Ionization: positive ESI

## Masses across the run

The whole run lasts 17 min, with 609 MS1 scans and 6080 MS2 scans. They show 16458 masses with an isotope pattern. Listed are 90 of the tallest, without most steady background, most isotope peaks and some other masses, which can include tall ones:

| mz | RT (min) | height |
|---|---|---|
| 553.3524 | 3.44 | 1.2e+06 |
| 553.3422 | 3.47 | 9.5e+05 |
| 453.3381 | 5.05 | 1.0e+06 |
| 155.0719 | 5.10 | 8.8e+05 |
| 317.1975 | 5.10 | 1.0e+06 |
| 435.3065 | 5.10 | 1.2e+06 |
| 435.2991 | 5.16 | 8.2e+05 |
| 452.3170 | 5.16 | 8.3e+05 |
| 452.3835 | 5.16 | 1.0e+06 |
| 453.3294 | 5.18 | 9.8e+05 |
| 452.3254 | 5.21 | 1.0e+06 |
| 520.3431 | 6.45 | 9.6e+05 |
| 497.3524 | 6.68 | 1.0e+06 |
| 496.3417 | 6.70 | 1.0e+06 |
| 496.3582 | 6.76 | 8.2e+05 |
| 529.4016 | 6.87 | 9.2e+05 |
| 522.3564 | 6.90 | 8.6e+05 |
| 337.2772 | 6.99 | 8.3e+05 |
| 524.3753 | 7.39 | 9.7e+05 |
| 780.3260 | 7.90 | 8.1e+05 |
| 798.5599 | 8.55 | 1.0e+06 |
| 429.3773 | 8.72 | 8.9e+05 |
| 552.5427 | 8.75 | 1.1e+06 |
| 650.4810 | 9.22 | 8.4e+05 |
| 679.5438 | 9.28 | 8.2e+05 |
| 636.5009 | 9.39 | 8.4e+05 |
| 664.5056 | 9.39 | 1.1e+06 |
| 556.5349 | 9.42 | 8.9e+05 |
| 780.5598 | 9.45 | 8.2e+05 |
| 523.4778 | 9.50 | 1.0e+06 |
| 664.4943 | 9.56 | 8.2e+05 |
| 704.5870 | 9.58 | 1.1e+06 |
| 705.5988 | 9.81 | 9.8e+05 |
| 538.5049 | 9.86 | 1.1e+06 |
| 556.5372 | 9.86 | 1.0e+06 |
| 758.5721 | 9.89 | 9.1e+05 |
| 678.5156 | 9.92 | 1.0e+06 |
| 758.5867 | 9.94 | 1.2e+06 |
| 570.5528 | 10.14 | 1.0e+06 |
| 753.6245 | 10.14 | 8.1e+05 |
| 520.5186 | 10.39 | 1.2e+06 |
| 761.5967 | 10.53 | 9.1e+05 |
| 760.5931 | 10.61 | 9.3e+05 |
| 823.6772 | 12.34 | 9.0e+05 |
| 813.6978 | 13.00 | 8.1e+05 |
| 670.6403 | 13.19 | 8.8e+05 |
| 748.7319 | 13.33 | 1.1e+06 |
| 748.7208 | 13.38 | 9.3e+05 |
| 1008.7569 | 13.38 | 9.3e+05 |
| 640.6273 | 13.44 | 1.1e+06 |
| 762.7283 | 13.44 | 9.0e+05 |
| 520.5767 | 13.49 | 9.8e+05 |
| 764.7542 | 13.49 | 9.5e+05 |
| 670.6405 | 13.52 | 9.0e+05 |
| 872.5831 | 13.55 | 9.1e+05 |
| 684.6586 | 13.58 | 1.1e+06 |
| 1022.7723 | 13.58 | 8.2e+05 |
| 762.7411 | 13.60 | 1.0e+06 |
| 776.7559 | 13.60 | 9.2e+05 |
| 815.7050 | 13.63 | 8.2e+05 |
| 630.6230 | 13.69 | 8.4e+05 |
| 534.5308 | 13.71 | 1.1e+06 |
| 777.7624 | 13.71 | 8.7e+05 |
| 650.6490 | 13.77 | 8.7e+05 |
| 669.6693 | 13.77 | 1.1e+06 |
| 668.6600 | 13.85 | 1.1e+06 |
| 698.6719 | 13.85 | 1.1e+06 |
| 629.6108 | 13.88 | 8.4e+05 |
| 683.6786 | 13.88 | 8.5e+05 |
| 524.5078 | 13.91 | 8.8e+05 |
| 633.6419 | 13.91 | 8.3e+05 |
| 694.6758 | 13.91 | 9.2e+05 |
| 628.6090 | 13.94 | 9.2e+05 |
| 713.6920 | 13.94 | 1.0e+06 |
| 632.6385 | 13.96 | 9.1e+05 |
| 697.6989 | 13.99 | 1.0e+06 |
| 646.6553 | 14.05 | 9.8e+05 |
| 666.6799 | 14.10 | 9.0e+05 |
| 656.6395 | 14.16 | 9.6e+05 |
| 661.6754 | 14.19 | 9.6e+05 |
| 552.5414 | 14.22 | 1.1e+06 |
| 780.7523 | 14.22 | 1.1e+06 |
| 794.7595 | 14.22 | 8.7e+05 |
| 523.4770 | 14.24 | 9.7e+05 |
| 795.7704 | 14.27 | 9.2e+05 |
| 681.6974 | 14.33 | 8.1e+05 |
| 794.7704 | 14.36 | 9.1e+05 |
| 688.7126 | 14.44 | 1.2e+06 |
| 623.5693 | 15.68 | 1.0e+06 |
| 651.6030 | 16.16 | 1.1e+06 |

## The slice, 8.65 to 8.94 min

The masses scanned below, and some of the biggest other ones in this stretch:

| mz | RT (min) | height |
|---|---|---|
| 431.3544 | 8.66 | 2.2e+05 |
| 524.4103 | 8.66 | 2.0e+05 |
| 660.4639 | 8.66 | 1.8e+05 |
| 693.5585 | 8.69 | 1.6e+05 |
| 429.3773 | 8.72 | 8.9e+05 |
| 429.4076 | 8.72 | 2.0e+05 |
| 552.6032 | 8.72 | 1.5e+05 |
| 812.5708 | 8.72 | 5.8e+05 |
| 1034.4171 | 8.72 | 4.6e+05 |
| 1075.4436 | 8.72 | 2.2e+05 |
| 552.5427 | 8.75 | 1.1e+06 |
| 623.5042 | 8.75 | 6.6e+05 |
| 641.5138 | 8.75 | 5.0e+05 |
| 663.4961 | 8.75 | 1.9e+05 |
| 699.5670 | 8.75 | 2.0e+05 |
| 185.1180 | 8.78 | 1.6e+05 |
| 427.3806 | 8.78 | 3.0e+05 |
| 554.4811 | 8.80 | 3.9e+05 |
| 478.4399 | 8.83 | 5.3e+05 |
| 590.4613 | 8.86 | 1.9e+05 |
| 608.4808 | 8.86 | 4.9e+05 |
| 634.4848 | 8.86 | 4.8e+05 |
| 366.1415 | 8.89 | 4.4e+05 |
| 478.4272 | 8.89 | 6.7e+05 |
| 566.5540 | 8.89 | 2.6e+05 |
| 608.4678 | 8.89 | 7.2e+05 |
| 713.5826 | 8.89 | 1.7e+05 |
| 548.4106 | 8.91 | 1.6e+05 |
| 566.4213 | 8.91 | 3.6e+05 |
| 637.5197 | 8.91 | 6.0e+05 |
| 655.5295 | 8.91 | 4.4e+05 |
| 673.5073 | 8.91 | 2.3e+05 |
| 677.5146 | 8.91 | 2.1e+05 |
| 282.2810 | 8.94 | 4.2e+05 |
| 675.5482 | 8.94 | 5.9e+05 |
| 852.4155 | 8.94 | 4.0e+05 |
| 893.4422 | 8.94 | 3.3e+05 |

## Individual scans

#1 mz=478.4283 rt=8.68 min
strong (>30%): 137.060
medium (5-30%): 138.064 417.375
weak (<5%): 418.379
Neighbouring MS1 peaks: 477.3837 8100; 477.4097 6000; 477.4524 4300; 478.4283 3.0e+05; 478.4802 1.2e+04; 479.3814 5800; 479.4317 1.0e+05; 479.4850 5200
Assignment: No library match. Candidate ion formulas, none certain: C30H56NO3+, score 0.82. Top candidate: [M+H]+ of C30H55NO3. Under C30H56NO3+: peaks explained: 417.375 C28H49O2+, 137.060 C8H9O2+.

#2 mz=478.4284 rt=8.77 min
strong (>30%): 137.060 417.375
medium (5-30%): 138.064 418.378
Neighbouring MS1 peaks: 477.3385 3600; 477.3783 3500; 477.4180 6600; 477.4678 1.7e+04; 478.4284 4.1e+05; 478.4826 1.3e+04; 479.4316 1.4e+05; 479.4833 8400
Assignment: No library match. Candidate ion formulas, none certain: C30H56NO3+, score 0.78. Under C30H56NO3+: fragments: 417.375 C28H49O2+, 137.060 C8H9O2+.

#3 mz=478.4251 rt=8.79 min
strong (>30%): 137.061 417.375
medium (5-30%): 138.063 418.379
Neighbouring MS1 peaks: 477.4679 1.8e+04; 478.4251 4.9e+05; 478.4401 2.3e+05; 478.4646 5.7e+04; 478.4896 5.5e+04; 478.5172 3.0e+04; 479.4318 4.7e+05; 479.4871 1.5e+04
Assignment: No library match. Formula: undetermined.

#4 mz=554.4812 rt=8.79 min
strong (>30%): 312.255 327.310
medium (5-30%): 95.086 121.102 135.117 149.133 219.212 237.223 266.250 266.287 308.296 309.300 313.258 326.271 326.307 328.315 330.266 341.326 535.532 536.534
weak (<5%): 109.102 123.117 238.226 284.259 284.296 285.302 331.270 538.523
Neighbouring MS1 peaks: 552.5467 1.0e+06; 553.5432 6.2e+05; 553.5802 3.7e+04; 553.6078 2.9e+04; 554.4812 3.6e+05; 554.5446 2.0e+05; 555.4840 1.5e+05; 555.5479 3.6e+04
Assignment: Tentatively CC(C)CCCCCCCCCCCC(=O)OC(CCCCCCCCCCC(C)C)CC(=O)NCC(=O)O or a related isomer (C33H63NO5, [M+H]+). Likely class: Carboxylic acids and derivatives.
Peak assignments:
  m/z 95.086 C7H11+
  m/z 109.102 C8H13+
  m/z 121.102 C9H13+
  m/z 135.117 C10H15+
  m/z 149.133 C11H17+
  m/z 219.212 C16H27+
  m/z 237.223 C16H29O+
  m/z 266.250 C17H32NO+
  m/z 284.259 C17H34NO2+
  m/z 284.296 C18H38NO+
  m/z 308.296 C20H38NO+
  m/z 312.255 C18H34NO3+
  m/z 326.271 C19H36NO3+
  m/z 326.307 C20H40NO2+
  m/z 330.266 C18H36NO4+
Ranked candidates for C33H63NO5 [M+H]+:
  CC(C)CCCCCCCCCCCC(=O)OC(CCCCCCCCCCC(C)C)CC(=O)NCC(=O)O (0.10)
  Topostin B-553, CCCCCCCCCCCCCC(CC(=O)NCC(=O)O)OC(=O)CCCCCCCCCCCC(C)C (0.08)
  not listed (0.82)

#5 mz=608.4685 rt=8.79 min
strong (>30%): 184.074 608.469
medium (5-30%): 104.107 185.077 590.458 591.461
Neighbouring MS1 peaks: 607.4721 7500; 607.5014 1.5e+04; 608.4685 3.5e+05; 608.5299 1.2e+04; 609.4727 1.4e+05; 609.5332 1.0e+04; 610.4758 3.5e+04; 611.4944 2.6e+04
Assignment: [M+H]+ of LPC 24:0, C32H66NO7P (rule-based lipid annotation).
Peak assignments:
  m/z 104.107 C5H14NO+
  m/z 184.074 C5H15NO4P+
  m/z 590.458 C32H65NO6P+ loss of H2O
  m/z 608.469 C32H67NO7P+ precursor

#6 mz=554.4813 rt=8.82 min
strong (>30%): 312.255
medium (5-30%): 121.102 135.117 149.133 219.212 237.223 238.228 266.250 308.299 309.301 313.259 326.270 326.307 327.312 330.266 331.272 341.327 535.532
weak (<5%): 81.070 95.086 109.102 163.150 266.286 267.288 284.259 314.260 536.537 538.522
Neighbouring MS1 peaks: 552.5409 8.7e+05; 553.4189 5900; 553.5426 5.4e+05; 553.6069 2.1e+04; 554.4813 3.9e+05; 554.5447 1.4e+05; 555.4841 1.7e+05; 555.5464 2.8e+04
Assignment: Tentatively CC(C)CCCCCCCCCCCC(=O)OC(CCCCCCCCCCC(C)C)CC(=O)NCC(=O)O or a related isomer (C33H63NO5, [M+H]+). Likely class: Carboxylic acids and derivatives.
Peak assignments:
  m/z 81.070 C6H9+
  m/z 95.086 C7H11+
  m/z 109.102 C8H13+
  m/z 121.102 C9H13+
  m/z 135.117 C10H15+
  m/z 149.133 C11H17+
  m/z 163.150 C12H19+
  m/z 219.212 C16H27+
  m/z 237.223 C16H29O+
  m/z 266.250 C17H32NO+
  m/z 284.259 C17H34NO2+
  m/z 312.255 C18H34NO3+
  m/z 326.270 C19H36NO3+
  m/z 326.307 C20H40NO2+
  m/z 330.266 C18H36NO4+
Ranked candidates for C33H63NO5 [M+H]+:
  CC(C)CCCCCCCCCCCC(=O)OC(CCCCCCCCCCC(C)C)CC(=O)NCC(=O)O (0.10)
  Topostin B-553, CCCCCCCCCCCCCC(CC(=O)NCC(=O)O)OC(=O)CCCCCCCCCCCC(C)C (0.08)
  not listed (0.82)

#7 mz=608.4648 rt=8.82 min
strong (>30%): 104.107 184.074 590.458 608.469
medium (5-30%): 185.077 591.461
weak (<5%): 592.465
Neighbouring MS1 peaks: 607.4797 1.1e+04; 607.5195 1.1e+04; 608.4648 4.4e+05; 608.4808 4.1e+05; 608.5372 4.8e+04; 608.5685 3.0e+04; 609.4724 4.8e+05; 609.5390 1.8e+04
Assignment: LPC 24:0, C32H66NO7P, [M+H]+ (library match).
Peak assignments:
  m/z 104.107 C5H14NO+
  m/z 184.074 C5H15NO4P+
  m/z 590.458 C32H65NO6P+ loss of H2O
  m/z 608.469 C32H67NO7P+ precursor

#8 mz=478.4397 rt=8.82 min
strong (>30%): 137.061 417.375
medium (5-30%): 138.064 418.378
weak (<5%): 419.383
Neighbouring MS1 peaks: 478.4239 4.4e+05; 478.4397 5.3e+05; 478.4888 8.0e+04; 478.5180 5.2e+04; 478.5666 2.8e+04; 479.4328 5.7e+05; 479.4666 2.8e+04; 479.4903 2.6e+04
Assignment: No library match. Candidate ion formulas, none certain: C29H56N3O2+, score 0.63. Top candidate: [M+H]+ of C29H55N3O2. Under C29H56N3O2+: assigned product ions: 417.375 C28H49O2+, 137.061 C8H9O2+. The spectrum may be mixed.

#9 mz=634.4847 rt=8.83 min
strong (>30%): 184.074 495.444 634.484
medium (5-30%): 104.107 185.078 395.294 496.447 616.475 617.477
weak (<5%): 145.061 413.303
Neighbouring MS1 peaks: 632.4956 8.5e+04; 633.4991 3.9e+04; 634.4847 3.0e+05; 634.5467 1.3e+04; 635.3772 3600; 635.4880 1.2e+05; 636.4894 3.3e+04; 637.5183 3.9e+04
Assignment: A weak lead: LPC 26:1, C34H68NO7P, [M+H]+.
Peak assignments:
  m/z 104.107 C5H14NO+
  m/z 184.074 C5H15NO4P+
  m/z 395.294 C20H44O5P+
  m/z 413.303 C20H46O6P+
  m/z 495.444 C31H59O4+ loss of C3H10NO3P
  m/z 616.475 C34H67NO6P+ loss of H2O
  m/z 634.484 C34H69NO7P+ precursor

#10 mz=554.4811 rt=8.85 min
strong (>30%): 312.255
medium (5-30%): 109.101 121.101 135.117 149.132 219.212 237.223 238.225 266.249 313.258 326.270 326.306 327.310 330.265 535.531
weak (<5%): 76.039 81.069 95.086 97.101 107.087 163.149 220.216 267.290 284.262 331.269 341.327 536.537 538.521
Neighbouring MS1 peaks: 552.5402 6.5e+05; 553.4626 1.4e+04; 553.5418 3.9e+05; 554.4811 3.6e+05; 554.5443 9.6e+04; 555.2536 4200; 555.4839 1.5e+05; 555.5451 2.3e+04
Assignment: Tentatively CC(C)CCCCCCCCCCCC(=O)OC(CCCCCCCCCCC(C)C)CC(=O)NCC(=O)O or a related isomer (C33H63NO5, [M+H]+).
Peak assignments:
  m/z 76.039 C2H6NO2+
  m/z 95.086 C7H11+
  m/z 107.087 C8H11+
  m/z 109.101 C8H13+
  m/z 121.101 C9H13+
  m/z 135.117 C10H15+
  m/z 149.132 C11H17+
  m/z 219.212 C16H27+
  m/z 237.223 C16H29O+
  m/z 266.249 C17H32NO+
  m/z 312.255 C18H34NO3+
  m/z 326.270 C19H36NO3+
  m/z 326.306 C20H40NO2+
  m/z 330.265 C18H36NO4+
Ranked candidates for C33H63NO5 [M+H]+:
  CC(C)CCCCCCCCCCCC(=O)OC(CCCCCCCCCCC(C)C)CC(=O)NCC(=O)O (0.10)
  Topostin B-553, CCCCCCCCCCCCCC(CC(=O)NCC(=O)O)OC(=O)CCCCCCCCCCCC(C)C (0.08)
  not listed (0.82)

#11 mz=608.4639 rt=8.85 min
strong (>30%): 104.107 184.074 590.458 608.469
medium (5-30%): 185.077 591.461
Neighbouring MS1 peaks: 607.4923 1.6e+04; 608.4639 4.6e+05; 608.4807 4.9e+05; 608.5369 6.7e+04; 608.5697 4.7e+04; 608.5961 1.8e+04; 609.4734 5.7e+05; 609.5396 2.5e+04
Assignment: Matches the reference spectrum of LPC 24:0: C32H66NO7P, ion [M+H]+. Class: lysophosphatidylcholine.
Peak assignments:
  m/z 104.107 C5H14NO+
  m/z 184.074 C5H15NO4P+
  m/z 590.458 C32H65NO6P+ loss of H2O
  m/z 608.469 C32H67NO7P+ precursor

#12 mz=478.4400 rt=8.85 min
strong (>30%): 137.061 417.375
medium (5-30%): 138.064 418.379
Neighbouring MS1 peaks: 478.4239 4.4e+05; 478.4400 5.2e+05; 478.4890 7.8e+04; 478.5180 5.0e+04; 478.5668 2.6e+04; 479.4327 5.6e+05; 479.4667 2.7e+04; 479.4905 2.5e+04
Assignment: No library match. Candidate ion formulas, none certain: C29H56N3O2+, score 0.66. Top candidate: [M+H]+ of C29H55N3O2. Under C29H56N3O2+: peaks explained: 417.375 C28H49O2+, 137.061 C8H9O2+. The spectrum may be mixed.

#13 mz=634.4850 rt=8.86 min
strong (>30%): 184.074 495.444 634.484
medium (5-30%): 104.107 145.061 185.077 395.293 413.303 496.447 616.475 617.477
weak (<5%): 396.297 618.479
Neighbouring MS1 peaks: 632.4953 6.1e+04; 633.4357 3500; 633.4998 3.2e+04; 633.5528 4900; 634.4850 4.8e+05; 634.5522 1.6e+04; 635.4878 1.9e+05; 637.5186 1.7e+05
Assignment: A weak lead: LPC 26:1, C34H68NO7P, [M+H]+.
Peak assignments:
  m/z 104.107 C5H14NO+
  m/z 184.074 C5H15NO4P+
  m/z 395.293 C20H44O5P+
  m/z 413.303 C20H46O6P+
  m/z 495.444 C31H59O4+ loss of C3H10NO3P
  m/z 616.475 C34H67NO6P+ loss of H2O
  m/z 634.484 C34H69NO7P+ precursor

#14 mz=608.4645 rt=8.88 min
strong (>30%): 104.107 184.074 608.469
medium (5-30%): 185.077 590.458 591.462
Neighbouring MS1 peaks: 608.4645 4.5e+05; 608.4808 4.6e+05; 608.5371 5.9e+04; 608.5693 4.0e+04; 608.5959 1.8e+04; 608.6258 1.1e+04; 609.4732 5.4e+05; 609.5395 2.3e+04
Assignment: C32H66NO7P, seen as [M+H]+: LPC 24:0. Class: lysophosphatidylcholine.
Peak assignments:
  m/z 104.107 C5H14NO+
  m/z 184.074 C5H15NO4P+
  m/z 590.458 C32H65NO6P+ loss of H2O
  m/z 608.469 C32H67NO7P+ precursor

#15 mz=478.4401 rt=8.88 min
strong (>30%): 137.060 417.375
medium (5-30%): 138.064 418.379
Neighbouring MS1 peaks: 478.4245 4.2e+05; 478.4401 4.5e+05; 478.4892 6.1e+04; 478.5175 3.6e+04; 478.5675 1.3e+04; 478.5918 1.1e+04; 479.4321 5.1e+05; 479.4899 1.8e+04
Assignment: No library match. Candidate ion formulas, none certain: C29H56N3O2+, score 0.60. Top candidate: [M+H]+ of C29H55N3O2. Under C29H56N3O2+: fragment formulas: 417.375 C28H49O2+, 137.060 C8H9O2+. The spectrum may be mixed.

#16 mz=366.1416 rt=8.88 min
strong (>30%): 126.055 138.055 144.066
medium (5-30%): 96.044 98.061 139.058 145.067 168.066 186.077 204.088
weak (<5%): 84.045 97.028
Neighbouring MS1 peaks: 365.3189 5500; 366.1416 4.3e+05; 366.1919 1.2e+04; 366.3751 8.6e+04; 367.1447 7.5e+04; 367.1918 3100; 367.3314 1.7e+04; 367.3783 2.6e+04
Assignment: C14H25NO11, seen as [M+H-H2O]+. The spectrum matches Glycan Lacto-N-biose, CC(=O)NC1C(O)OC(CO)C(O)C1OC1OC(CO)C(O)C(O)C1O (MSI level 2). Isomers are not excluded.
Peak assignments:
  m/z 84.045 C4H6NO+
  m/z 96.044 C5H6NO+
  m/z 97.028 C5H5O2+
  m/z 98.061 C5H8NO+
  m/z 126.055 C6H8NO2+
  m/z 138.055 C7H8NO2+
  m/z 144.066 C6H10NO3+
  m/z 168.066 C8H10NO3+ loss of C6H14O7
  m/z 186.077 C8H12NO4+ loss of C6H12O6
  m/z 204.088 C8H14NO5+ loss of C6H10O5

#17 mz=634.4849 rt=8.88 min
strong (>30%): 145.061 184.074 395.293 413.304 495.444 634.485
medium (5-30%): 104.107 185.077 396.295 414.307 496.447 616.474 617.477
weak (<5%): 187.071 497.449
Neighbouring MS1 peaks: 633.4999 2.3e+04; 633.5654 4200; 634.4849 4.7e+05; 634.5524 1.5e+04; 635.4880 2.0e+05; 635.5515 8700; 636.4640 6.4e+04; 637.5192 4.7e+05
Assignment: A weak lead: LPC 26:1, C34H68NO7P, [M+H]+.
Peak assignments:
  m/z 104.107 C5H14NO+
  m/z 184.074 C5H15NO4P+
  m/z 395.293 C20H44O5P+
  m/z 413.304 C20H46O6P+
  m/z 495.444 C31H59O4+ loss of C3H10NO3P
  m/z 616.474 C34H67NO6P+ loss of H2O
  m/z 634.485 C34H69NO7P+ precursor

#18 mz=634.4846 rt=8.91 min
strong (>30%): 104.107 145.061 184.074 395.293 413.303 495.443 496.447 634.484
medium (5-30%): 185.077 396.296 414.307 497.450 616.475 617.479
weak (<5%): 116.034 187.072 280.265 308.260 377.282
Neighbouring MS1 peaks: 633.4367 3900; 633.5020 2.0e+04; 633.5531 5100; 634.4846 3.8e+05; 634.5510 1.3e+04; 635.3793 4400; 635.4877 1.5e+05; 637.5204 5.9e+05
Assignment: A weak lead: LPC 26:1, C34H68NO7P, [M+H]+.
Peak assignments:
  m/z 104.107 C5H14NO+
  m/z 116.034 C4H6NO3+
  m/z 184.074 C5H15NO4P+
  m/z 395.293 C20H44O5P+
  m/z 413.303 C20H46O6P+
  m/z 495.443 C31H59O4+ loss of C3H10NO3P
  m/z 616.475 C34H67NO6P+ loss of H2O
  m/z 634.484 C34H69NO7P+ precursor

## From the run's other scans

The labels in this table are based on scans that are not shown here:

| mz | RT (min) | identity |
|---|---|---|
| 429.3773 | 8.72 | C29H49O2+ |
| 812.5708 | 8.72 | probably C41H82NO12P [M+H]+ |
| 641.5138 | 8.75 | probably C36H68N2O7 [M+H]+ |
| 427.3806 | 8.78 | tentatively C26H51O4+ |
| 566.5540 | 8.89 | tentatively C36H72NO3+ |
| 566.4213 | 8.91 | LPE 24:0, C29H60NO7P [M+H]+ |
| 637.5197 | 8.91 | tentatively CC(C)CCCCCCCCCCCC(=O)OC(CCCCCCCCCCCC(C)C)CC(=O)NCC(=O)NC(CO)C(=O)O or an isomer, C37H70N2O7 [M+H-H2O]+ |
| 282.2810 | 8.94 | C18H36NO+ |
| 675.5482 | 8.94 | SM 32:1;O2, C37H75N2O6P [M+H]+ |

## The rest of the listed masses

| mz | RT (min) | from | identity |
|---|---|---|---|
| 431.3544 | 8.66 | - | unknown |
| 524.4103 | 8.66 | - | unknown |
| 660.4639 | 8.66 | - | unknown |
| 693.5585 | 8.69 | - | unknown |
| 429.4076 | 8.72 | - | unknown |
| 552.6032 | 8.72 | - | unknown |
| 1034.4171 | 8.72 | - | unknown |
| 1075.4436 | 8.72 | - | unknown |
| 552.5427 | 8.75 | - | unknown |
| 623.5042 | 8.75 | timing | probably [M+H-H2O]+ of the molecule that gives 641.5138 (C36H68N2O7) |
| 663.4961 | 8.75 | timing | probably [M+Na]+ of the molecule that gives 641.5138 (C36H68N2O7) |
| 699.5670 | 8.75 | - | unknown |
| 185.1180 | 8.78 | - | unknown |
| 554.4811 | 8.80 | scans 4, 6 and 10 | tentatively CC(C)CCCCCCCCCCCC(=O)OC(CCCCCCCCCCC(C)C)CC(=O)NCC(=O)O or an isomer, C33H63NO5 [M+H]+ |
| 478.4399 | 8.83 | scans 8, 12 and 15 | unknown |
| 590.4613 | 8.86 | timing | probably [M+H-H2O]+ of the molecule that gives 608.4678 (LPC 24:0) |
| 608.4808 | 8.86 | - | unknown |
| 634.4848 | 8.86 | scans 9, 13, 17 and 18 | tentatively LPC 26:1, C34H68NO7P [M+H]+ |
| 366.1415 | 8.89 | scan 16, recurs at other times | putatively Glycan Lacto-N-biose or an isomer, C14H25NO11 [M+H-H2O]+ (perhaps background, or a peak's tail) |
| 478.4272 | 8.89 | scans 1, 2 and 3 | unknown |
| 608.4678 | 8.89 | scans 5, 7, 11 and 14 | LPC 24:0, C32H66NO7P [M+H]+ |
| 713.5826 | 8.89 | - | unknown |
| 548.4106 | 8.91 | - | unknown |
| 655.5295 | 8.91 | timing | probably [M+H]+ of the molecule that gives 637.5197 (C37H70N2O7) |
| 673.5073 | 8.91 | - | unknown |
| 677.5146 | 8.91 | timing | probably [M+Na]+ of the molecule that gives 637.5197 (C37H70N2O7) |
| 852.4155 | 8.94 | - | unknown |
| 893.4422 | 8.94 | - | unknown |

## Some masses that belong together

- At 8.75 min, 3 masses probably come from one molecule, C36H68N2O7: 641.5138 [M+H]+, 663.4961 [M+Na]+ and 623.5042 [M+H-H2O]+.
- At 8.89 min, 2 masses probably come from one molecule, LPC 24:0 (C32H66NO7P): 608.4678 [M+H]+ and 590.4613 [M+H-H2O]+.
- At 8.91 min, 3 masses probably come from one molecule, tentatively CC(C)CCCCCCCCCCCC(=O)OC(CCCCCCCCCCCC(C)C)CC(=O)NCC(=O)NC(CO)C(=O)O or an isomer (C37H70N2O7): 637.5197 [M+H-H2O]+, 655.5295 [M+H]+ and 677.5146 [M+Na]+.